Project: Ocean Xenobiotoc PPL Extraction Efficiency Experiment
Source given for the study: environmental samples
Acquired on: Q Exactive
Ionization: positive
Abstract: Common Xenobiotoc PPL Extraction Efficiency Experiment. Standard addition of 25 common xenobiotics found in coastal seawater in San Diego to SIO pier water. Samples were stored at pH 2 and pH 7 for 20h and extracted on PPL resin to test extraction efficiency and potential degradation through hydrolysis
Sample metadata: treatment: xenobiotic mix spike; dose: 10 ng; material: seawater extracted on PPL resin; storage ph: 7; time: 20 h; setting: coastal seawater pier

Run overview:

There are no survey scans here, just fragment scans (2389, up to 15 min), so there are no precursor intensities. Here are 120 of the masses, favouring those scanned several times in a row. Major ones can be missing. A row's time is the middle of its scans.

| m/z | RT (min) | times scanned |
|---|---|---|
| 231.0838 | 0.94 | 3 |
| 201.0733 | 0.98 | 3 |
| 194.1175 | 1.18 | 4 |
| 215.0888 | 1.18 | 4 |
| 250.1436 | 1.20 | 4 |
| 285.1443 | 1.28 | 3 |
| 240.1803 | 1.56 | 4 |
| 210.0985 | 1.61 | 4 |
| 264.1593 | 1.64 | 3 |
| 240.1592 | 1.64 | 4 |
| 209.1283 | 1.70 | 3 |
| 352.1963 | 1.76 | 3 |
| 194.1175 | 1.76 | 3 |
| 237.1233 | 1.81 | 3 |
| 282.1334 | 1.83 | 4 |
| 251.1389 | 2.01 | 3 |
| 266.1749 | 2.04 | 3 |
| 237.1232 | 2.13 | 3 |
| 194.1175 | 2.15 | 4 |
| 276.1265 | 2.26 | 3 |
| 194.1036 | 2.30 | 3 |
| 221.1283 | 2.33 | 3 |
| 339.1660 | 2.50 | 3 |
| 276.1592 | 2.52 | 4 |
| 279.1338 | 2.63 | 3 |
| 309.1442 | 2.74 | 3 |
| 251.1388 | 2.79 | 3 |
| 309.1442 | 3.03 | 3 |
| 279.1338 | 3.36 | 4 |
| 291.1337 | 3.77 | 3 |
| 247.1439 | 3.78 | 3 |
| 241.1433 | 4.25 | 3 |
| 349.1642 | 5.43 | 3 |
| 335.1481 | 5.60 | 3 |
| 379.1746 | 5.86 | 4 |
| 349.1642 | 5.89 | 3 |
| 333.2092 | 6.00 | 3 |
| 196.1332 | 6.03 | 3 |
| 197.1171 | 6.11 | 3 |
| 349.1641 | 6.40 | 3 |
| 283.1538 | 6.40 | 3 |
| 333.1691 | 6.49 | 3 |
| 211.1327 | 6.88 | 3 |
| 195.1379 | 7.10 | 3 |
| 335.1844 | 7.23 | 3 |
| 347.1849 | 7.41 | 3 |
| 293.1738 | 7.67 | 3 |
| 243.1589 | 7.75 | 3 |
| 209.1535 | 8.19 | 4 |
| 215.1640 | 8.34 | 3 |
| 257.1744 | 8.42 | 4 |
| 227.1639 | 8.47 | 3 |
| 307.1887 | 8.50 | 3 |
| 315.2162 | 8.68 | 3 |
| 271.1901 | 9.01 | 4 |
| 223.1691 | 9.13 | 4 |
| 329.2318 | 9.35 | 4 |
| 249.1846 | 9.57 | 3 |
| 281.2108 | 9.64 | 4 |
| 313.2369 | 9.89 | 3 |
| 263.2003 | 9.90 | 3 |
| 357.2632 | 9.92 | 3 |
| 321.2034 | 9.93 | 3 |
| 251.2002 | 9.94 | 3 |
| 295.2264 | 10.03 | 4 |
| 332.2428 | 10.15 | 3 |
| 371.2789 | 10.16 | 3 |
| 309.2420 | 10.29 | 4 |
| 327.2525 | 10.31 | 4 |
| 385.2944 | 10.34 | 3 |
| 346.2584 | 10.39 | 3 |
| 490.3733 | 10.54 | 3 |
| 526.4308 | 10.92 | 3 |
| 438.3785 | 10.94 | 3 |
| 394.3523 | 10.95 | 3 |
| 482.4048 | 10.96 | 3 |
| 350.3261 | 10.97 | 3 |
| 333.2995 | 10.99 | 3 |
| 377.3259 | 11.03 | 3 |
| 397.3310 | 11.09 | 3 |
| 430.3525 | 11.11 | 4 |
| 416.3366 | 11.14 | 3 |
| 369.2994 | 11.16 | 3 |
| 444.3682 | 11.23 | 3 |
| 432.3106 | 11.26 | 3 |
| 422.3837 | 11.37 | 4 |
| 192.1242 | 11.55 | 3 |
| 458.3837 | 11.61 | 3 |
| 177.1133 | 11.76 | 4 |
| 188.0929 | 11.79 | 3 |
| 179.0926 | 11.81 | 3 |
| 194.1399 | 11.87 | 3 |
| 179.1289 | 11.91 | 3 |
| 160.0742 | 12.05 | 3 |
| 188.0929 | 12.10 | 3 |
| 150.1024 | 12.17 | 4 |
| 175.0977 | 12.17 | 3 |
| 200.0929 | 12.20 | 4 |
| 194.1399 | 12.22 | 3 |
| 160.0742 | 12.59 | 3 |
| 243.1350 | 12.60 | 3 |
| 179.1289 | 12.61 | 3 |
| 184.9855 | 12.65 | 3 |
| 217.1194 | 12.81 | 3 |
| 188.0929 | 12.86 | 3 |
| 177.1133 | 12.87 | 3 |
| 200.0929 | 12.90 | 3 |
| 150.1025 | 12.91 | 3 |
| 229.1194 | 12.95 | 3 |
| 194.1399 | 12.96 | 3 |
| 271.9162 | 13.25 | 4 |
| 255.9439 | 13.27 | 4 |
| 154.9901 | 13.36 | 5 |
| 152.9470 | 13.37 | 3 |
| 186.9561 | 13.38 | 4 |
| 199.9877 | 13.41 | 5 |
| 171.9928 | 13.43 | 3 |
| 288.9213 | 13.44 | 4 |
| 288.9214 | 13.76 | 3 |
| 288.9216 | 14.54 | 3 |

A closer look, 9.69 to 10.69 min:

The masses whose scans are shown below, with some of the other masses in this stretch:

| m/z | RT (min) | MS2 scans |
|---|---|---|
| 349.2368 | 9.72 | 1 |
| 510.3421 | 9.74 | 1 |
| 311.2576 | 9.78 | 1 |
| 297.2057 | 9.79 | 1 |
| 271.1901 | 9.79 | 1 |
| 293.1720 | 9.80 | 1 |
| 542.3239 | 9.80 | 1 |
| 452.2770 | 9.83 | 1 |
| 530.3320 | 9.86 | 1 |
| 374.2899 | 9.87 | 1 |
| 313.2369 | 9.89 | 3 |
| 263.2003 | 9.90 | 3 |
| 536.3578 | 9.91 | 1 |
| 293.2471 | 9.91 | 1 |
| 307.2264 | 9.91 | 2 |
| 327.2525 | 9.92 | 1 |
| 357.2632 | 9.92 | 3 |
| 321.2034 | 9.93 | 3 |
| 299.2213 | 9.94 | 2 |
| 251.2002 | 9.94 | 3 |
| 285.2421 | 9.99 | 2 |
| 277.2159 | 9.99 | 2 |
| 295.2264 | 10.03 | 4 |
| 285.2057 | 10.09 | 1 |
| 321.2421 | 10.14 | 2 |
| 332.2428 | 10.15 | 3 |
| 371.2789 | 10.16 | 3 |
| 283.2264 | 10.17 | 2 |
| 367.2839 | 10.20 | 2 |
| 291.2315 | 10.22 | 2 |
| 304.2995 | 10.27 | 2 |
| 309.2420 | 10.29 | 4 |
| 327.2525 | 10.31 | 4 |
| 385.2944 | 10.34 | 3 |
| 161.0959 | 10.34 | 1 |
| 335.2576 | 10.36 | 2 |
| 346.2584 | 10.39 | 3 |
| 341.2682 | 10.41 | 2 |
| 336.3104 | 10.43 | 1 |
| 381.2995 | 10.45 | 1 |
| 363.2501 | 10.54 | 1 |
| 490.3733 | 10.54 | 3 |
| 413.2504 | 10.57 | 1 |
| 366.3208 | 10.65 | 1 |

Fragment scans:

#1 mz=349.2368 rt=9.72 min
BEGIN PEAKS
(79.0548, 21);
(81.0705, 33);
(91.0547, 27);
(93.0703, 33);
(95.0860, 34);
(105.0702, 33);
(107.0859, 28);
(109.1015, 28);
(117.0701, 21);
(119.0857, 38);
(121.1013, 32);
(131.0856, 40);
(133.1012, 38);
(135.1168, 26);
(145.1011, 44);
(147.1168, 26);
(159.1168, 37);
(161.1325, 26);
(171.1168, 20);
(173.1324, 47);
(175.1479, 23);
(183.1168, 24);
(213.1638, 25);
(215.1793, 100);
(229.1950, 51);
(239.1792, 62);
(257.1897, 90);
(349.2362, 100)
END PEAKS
The ion is C21H33O4+. Confidence 1.00.
Assigned peaks: 349.2362 C21H33O4+ (precursor) | 257.1897 C18H25O+ (C3H8O3 lost) | 239.1792 C18H23+ | 229.1950 C17H25+ | 215.1793 C16H23+ | 213.1638 C16H21+ | 183.1168 C14H15+ | 175.1479 C13H19+ | 173.1324 C13H17+ | 171.1168 C13H15+ | 161.1325 C12H17+ | 159.1168 C12H15+ | 147.1168 C11H15+ | 145.1011 C11H13+ | 135.1168 C10H15+ | 131.0856 C10H11+ | 119.0857 C9H11+ | 117.0701 C9H9+ | 109.1015 C8H13+ | 107.0859 C8H11+ | 105.0702 C8H9+ | 95.0860 C7H11+ | 93.0703 C7H9+ | 91.0547 C7H7+ | 81.0705 C6H9+ | 79.0548 C6H7+

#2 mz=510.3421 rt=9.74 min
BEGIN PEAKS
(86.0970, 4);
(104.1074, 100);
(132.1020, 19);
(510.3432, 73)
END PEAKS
The ion is C28H48NO7+. Confidence 0.91. Likely class: Fatty Acyls.
Assigned peaks: 510.3432 C28H48NO7+ (precursor) | 132.1020 C6H14NO2+ | 104.1074 C5H14NO+ | 86.0970 C5H12N+

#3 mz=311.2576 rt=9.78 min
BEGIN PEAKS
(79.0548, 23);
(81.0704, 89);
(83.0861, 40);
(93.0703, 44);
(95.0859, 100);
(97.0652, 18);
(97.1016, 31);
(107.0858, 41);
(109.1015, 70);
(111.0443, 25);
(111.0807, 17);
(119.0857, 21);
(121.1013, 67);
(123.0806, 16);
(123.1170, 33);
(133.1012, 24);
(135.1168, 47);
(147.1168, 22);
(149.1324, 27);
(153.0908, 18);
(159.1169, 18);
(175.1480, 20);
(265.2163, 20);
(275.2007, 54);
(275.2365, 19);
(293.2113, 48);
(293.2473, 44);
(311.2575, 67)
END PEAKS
The ion is C19H35O3+. Confidence 1.00.
Assigned peaks: 311.2575 C19H35O3+ (precursor) | 293.2473 C19H33O2+ (H2O lost) | 265.2163 C17H29O2+ (C2H6O lost) | 159.1169 C12H15+ | 153.0908 C9H13O2+ | 149.1324 C11H17+ | 147.1168 C11H15+ | 135.1168 C10H15+ | 123.1170 C9H15+ | 123.0806 C8H11O+ | 119.0857 C9H11+ | 111.0807 C7H11O+ | 111.0443 C6H7O2+ | 109.1015 C8H13+ | 107.0858 C8H11+ | 97.1016 C7H13+ | 97.0652 C6H9O+ | 95.0859 C7H11+ | 93.0703 C7H9+ | 83.0861 C6H11+ | 81.0704 C6H9+ | 79.0548 C6H7+

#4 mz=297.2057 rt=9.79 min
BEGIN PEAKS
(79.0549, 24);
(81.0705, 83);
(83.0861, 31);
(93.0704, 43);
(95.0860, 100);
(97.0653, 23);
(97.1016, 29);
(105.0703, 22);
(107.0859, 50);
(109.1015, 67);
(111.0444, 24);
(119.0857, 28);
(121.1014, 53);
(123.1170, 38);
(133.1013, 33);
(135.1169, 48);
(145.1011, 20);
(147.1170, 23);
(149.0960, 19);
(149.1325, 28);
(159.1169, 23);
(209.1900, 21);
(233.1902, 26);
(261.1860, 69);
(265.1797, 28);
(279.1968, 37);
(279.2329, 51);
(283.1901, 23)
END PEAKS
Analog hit: FA 17:2;O | [M+H-H2O]+ | delta +31.9898 | +O2. 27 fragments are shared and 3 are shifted. That gives C17H29O4+. The formula is firmer than the structure.
Assigned peaks: 279.1968 C17H27O3+ (H2O lost) | 261.1860 C17H25O2+ (2 H2O lost) | 159.1169 C12H15+ | 149.1325 C11H17+ | 147.1170 C11H15+ | 145.1011 C11H13+ | 135.1169 C10H15+ | 123.1170 C9H15+ | 119.0857 C9H11+ | 111.0444 C6H7O2+ | 109.1015 C8H13+ | 107.0859 C8H11+ | 105.0703 C8H9+ | 97.1016 C7H13+ | 97.0653 C6H9O+ | 95.0860 C7H11+ | 93.0704 C7H9+ | 83.0861 C6H11+ | 81.0705 C6H9+ | 79.0549 C6H7+

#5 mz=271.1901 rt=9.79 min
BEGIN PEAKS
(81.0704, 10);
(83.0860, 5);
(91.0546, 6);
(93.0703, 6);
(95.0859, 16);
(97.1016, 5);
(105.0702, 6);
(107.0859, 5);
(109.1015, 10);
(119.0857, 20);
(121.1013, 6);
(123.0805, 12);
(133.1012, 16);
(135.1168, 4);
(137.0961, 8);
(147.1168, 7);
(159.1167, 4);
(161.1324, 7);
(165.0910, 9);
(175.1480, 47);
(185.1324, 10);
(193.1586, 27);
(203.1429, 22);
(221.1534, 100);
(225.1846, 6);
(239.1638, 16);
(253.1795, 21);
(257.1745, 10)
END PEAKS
A weak lead: FA 14:2;O2 methyl ester, C15H26O4, [M+H]+. Confidence 0.53.
Assigned peaks: 257.1745 C14H25O4+ (CH2 lost) | 253.1795 C15H25O3+ (H2O lost) | 239.1638 C14H23O3+ (CH4O lost) | 225.1846 C14H25O2+ (CH2O2 lost) | 221.1534 C14H21O2+ | 203.1429 C14H19O+ | 193.1586 C13H21O+ (C2H6O3 lost) | 185.1324 C14H17+ | 175.1480 C13H19+ | 161.1324 C12H17+ | 159.1167 C12H15+ | 147.1168 C11H15+ | 137.0961 C9H13O+ | 135.1168 C10H15+ | 123.0805 C8H11O+ | 119.0857 C9H11+ | 109.1015 C8H13+ | 107.0859 C8H11+ | 105.0702 C8H9+ | 97.1016 C7H13+ | 95.0859 C7H11+ | 93.0703 C7H9+ | 91.0546 C7H7+ | 83.0860 C6H11+ | 81.0704 C6H9+

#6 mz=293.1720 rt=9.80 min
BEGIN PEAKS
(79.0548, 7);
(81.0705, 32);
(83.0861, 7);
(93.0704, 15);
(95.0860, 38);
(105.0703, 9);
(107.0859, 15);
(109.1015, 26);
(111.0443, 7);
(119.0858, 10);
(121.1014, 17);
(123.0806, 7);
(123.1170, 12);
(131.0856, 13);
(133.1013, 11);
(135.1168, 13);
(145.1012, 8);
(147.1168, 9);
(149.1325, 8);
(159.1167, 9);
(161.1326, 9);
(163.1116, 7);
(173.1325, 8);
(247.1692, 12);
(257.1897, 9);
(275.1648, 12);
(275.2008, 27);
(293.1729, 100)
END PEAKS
Comes out with scan 5, and the two masses fit one molecule, C15H26O4, as [M+H]+ there and [M+Na]+ here. So this ion is probably C15H26NaO4+.
Assigned peaks: 293.1729 C15H26NaO4+ (precursor) | 173.1325 C13H17+ | 163.1116 C11H15O+ | 161.1326 C12H17+ | 159.1167 C12H15+ | 149.1325 C11H17+ | 147.1168 C11H15+ | 145.1012 C11H13+ | 135.1168 C10H15+ | 131.0856 C10H11+ | 123.1170 C9H15+ | 123.0806 C8H11O+ | 119.0858 C9H11+ | 111.0443 C6H7O2+ | 109.1015 C8H13+ | 107.0859 C8H11+ | 105.0703 C8H9+ | 95.0860 C7H11+ | 93.0704 C7H9+ | 83.0861 C6H11+ | 81.0705 C6H9+ | 79.0548 C6H7+

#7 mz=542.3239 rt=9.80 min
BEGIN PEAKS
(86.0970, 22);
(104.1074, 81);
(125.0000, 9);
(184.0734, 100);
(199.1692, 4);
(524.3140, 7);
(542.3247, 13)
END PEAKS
Lipid: LPC 20:5 (C28H48NO7P, [M+H]+).
Assigned peaks: 542.3247 C28H49NO7P+ (precursor) | 524.3140 C28H47NO6P+ (H2O lost) | 199.1692 C12H23O2+ | 184.0734 C5H15NO4P+ | 125.0000 C2H6O4P+ | 104.1074 C5H14NO+ | 86.0970 C5H12N+

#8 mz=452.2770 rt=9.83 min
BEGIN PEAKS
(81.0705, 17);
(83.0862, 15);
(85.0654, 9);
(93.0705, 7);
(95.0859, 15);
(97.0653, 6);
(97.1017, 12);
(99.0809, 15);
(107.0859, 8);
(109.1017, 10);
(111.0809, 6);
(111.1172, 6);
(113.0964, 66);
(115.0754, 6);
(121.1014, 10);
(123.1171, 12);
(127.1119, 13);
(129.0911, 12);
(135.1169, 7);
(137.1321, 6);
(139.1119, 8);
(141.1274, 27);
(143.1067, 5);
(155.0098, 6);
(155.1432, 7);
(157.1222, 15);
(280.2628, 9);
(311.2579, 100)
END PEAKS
Lipid: LPE 16:1 (C21H42NO7P, [M+H]+).
Assigned peaks: 311.2579 C19H35O3+ | 157.1222 C9H17O2+ | 155.1432 C10H19O+ | 155.0098 C3H8O5P+ | 143.1067 C8H15O2+ | 141.1274 C9H17O+ | 139.1119 C9H15O+ | 137.1321 C10H17+ | 135.1169 C10H15+ | 129.0911 C7H13O2+ | 127.1119 C8H15O+ | 123.1171 C9H15+ | 115.0754 C6H11O2+ | 113.0964 C7H13O+ | 111.1172 C8H15+ | 111.0809 C7H11O+ | 109.1017 C8H13+ | 107.0859 C8H11+ | 99.0809 C6H11O+ | 97.1017 C7H13+ | 97.0653 C6H9O+ | 95.0859 C7H11+ | 93.0705 C7H9+ | 85.0654 C5H9O+ | 83.0862 C6H11+ | 81.0705 C6H9+

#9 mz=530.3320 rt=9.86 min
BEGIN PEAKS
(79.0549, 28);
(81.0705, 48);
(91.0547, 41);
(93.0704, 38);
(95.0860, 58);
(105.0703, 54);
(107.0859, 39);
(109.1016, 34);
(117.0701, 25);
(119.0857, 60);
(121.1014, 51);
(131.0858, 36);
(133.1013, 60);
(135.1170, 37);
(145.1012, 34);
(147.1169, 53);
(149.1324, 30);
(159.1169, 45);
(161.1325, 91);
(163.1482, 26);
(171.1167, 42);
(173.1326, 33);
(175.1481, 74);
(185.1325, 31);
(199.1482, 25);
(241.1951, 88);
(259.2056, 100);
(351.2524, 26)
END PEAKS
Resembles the [M+NH4]+ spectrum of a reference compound (C=C1C(OC2OC(CO)C(O)C(O)C2O)CC2C(C)(C)C(O)CCC2(C)C1CCC(C)=CCO, m/z 502.3374); the precursor differs by +CO. 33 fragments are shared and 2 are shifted. Likely C27H44O9, observed as [M+NH4]+. The formula is firmer than the structure.
Assigned peaks: 241.1951 C18H25+ | 199.1482 C15H19+ | 185.1325 C14H17+ | 175.1481 C13H19+ | 173.1326 C13H17+ | 171.1167 C13H15+ | 163.1482 C12H19+ | 161.1325 C12H17+ | 159.1169 C12H15+ | 149.1324 C11H17+ | 147.1169 C11H15+ | 145.1012 C11H13+ | 135.1170 C10H15+ | 131.0858 C10H11+ | 119.0857 C9H11+ | 117.0701 C9H9+ | 109.1016 C8H13+ | 107.0859 C8H11+ | 105.0703 C8H9+ | 95.0860 C7H11+ | 93.0704 C7H9+ | 91.0547 C7H7+ | 81.0705 C6H9+ | 79.0549 C6H7+

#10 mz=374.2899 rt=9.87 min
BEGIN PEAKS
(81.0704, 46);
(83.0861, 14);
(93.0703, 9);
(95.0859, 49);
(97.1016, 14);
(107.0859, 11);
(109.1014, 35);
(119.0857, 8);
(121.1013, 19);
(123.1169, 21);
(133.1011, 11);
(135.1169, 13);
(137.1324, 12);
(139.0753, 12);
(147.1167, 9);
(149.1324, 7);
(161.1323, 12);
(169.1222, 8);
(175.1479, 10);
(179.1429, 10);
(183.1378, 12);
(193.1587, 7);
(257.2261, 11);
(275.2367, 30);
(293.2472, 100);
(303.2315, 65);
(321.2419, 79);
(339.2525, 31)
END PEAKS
Ion C20H40NO5+, likely [M+NH4]+ of C20H36O5; structure open. Confidence 0.98.
Assigned peaks: 293.2472 C19H33O2+ | 275.2367 C19H31O+ | 257.2261 C19H29+ | 193.1587 C13H21O+ | 183.1378 C11H19O2+ | 179.1429 C12H19O+ | 175.1479 C13H19+ | 169.1222 C10H17O2+ | 161.1323 C12H17+ | 149.1324 C11H17+ | 147.1167 C11H15+ | 139.0753 C8H11O2+ | 137.1324 C10H17+ | 135.1169 C10H15+ | 123.1169 C9H15+ | 119.0857 C9H11+ | 109.1014 C8H13+ | 107.0859 C8H11+ | 97.1016 C7H13+ | 95.0859 C7H11+ | 93.0703 C7H9+ | 83.0861 C6H11+ | 81.0704 C6H9+

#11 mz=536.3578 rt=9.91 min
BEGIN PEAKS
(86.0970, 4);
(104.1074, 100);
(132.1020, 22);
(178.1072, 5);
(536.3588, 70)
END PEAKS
Tentative composition C30H50NO7+. This spectrum alone may not be enough to confirm it. Confidence 0.75.
Assigned peaks: 536.3588 C30H50NO7+ (precursor) | 178.1072 C7H16NO4+ | 132.1020 C6H14NO2+ | 104.1074 C5H14NO+ | 86.0970 C5H12N+

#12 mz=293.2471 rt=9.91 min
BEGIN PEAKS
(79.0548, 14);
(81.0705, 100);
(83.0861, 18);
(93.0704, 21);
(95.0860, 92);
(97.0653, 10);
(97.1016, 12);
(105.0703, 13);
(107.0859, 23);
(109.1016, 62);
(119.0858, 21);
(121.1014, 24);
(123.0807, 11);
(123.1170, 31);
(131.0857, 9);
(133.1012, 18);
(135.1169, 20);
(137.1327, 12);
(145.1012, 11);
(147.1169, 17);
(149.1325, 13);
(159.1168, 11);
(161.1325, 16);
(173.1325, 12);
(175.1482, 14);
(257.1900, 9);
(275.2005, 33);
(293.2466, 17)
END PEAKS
The ion is C19H33O2+. Confidence 1.00. Likely class: Fatty Acyls.
Assigned peaks: 293.2466 C19H33O2+ (precursor) | 175.1482 C13H19+ | 161.1325 C12H17+ | 159.1168 C12H15+ | 149.1325 C11H17+ | 147.1169 C11H15+ | 145.1012 C11H13+ | 137.1327 C10H17+ | 135.1169 C10H15+ | 131.0857 C10H11+ | 123.1170 C9H15+ | 123.0807 C8H11O+ | 119.0858 C9H11+ | 109.1016 C8H13+ | 107.0859 C8H11+ | 105.0703 C8H9+ | 97.1016 C7H13+ | 97.0653 C6H9O+ | 95.0860 C7H11+ | 93.0704 C7H9+ | 83.0861 C6H11+ | 81.0705 C6H9+ | 79.0548 C6H7+

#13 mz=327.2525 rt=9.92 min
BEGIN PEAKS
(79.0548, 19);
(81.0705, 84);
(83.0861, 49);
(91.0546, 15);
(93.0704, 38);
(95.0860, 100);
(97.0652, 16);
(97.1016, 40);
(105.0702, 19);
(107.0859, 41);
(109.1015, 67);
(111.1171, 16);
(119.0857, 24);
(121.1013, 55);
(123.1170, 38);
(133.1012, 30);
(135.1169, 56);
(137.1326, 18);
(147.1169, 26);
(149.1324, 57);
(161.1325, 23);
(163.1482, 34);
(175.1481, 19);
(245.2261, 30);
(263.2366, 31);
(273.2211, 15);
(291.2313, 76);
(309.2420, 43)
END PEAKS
The ion is C19H35O4+. Confidence 1.00.
Assigned peaks: 273.2211 C19H29O+ (3 H2O lost) | 263.2366 C18H31O+ (CH2O2 + H2O lost) | 245.2261 C18H29+ | 175.1481 C13H19+ | 163.1482 C12H19+ | 161.1325 C12H17+ | 149.1324 C11H17+ | 147.1169 C11H15+ | 137.1326 C10H17+ | 135.1169 C10H15+ | 123.1170 C9H15+ | 119.0857 C9H11+ | 111.1171 C8H15+ | 109.1015 C8H13+ | 107.0859 C8H11+ | 105.0702 C8H9+ | 97.1016 C7H13+ | 97.0652 C6H9O+ | 95.0860 C7H11+ | 93.0704 C7H9+ | 91.0546 C7H7+ | 83.0861 C6H11+ | 81.0705 C6H9+ | 79.0548 C6H7+

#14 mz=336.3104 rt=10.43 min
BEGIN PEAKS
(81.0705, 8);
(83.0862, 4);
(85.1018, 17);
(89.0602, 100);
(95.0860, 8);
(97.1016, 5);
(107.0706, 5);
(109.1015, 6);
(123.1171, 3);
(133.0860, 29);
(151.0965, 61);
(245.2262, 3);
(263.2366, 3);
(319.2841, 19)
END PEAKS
Likely Triethylene Glycol Monododecyl Ether, CCCCCCCCCCCCOCCOCCOCCO or a close isomer (C18H38O4, [M+NH4]+). Confidence 0.70.
Assigned peaks: 319.2841 C18H39O4+ (NH3 lost) | 151.0965 C6H15O4+ | 109.1015 C8H13+ | 107.0706 C4H11O3+ | 97.1016 C7H13+ | 95.0860 C7H11+ | 85.1018 C6H13+ | 83.0862 C6H11+ | 81.0705 C6H9+

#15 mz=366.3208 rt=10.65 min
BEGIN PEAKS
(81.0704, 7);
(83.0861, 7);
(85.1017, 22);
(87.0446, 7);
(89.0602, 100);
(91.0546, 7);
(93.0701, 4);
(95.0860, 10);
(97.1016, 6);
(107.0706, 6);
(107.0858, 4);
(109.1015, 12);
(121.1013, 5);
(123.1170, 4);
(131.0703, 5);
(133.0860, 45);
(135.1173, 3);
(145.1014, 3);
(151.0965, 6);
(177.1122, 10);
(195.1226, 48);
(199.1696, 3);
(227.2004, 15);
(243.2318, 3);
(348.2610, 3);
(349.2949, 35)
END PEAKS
Tentatively 2-[2-[2-(2-undecoxyethoxy)ethoxy]ethoxy]ethanol, CCCCCCCCCCCOCCOCCOCCOCCO or a related isomer (C19H40O5, [M+NH4]+). Confidence 0.51. Likely class: Organooxygen compounds.
Structure candidates for C19H40O5 [M+NH4]+, most likely first: 2-[2-[2-(2-undecoxyethoxy)ethoxy]ethoxy]ethanol, CCCCCCCCCCCOCCOCCOCCOCCO, p=0.27 | none of these, p=0.73
Assigned peaks: 349.2949 C19H41O5+ (NH3 lost) | 195.1226 C8H19O5+ | 151.0965 C6H15O4+ | 131.0703 C6H11O3+ | 123.1170 C9H15+ | 109.1015 C8H13+ | 107.0858 C8H11+ | 107.0706 C4H11O3+ | 97.1016 C7H13+ | 95.0860 C7H11+ | 91.0546 C7H7+ | 87.0446 C4H7O2+ | 85.1017 C6H13+ | 83.0861 C6H11+ | 81.0704 C6H9+

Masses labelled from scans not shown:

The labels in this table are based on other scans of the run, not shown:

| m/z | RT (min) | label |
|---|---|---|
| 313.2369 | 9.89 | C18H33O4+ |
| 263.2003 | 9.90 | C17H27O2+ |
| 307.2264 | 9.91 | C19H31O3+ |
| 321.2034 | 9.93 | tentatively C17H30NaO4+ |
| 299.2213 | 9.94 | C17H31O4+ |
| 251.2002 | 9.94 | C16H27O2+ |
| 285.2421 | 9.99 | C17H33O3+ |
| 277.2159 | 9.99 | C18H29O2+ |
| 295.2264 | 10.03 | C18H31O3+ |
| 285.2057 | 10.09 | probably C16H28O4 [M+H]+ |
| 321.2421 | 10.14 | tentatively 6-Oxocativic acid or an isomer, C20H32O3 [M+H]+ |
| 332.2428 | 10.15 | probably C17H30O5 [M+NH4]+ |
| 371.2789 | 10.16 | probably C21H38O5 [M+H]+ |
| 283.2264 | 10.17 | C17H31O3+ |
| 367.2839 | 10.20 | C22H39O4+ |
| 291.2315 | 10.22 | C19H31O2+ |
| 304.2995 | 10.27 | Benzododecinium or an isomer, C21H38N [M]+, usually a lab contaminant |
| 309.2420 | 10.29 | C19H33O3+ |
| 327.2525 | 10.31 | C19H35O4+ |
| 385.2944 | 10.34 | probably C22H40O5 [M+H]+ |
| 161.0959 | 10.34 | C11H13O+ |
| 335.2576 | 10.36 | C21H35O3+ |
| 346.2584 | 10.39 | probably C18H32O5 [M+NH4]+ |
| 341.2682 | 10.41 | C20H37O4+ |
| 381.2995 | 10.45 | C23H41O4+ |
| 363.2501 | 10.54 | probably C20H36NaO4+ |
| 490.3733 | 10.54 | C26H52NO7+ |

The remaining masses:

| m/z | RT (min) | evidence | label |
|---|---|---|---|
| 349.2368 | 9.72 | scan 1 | C21H33O4+ |
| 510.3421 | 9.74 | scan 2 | C28H48NO7+ |
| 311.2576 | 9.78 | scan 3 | C19H35O3+ |
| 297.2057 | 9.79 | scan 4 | C17H29O4+ |
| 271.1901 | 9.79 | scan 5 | tentatively FA 14:2;O2 methyl ester, C15H26O4 [M+H]+ |
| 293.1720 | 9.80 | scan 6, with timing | probably [M+Na]+ of the molecule that gives 271.1901 (tentatively FA 14:2;O2 methyl ester) |
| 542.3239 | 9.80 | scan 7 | LPC 20:5, C28H48NO7P [M+H]+ |
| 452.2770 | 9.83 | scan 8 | LPE 16:1, C21H42NO7P [M+H]+ |
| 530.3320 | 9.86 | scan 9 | probably C27H44O9 [M+NH4]+ |
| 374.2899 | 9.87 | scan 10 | probably C20H36O5 [M+NH4]+ |
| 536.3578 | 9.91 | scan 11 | tentatively C30H50NO7+ |
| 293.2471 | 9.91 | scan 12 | C19H33O2+ |
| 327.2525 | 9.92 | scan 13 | C19H35O4+ |
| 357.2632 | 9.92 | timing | probably [M+H]+ of the molecule that gives 374.2899 (C20H36O5) |
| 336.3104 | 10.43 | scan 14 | likely Triethylene Glycol Monododecyl Ether or an isomer, C18H38O4 [M+NH4]+, usually a lab contaminant |
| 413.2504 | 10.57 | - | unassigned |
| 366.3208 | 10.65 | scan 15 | tentatively 2-[2-[2-(2-undecoxyethoxy)ethoxy]ethoxy]ethanol or an isomer, C19H40O5 [M+NH4]+, usually a lab contaminant |

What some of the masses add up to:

- At 9.79 min, 2 masses probably come from one molecule, tentatively FA 14:2;O2 methyl ester (C15H26O4): 271.1901 [M+H]+ and 293.1720 [M+Na]+.
- At 9.87 min, 2 masses probably come from one molecule, C20H36O5: 374.2899 [M+NH4]+ and 357.2632 [M+H]+.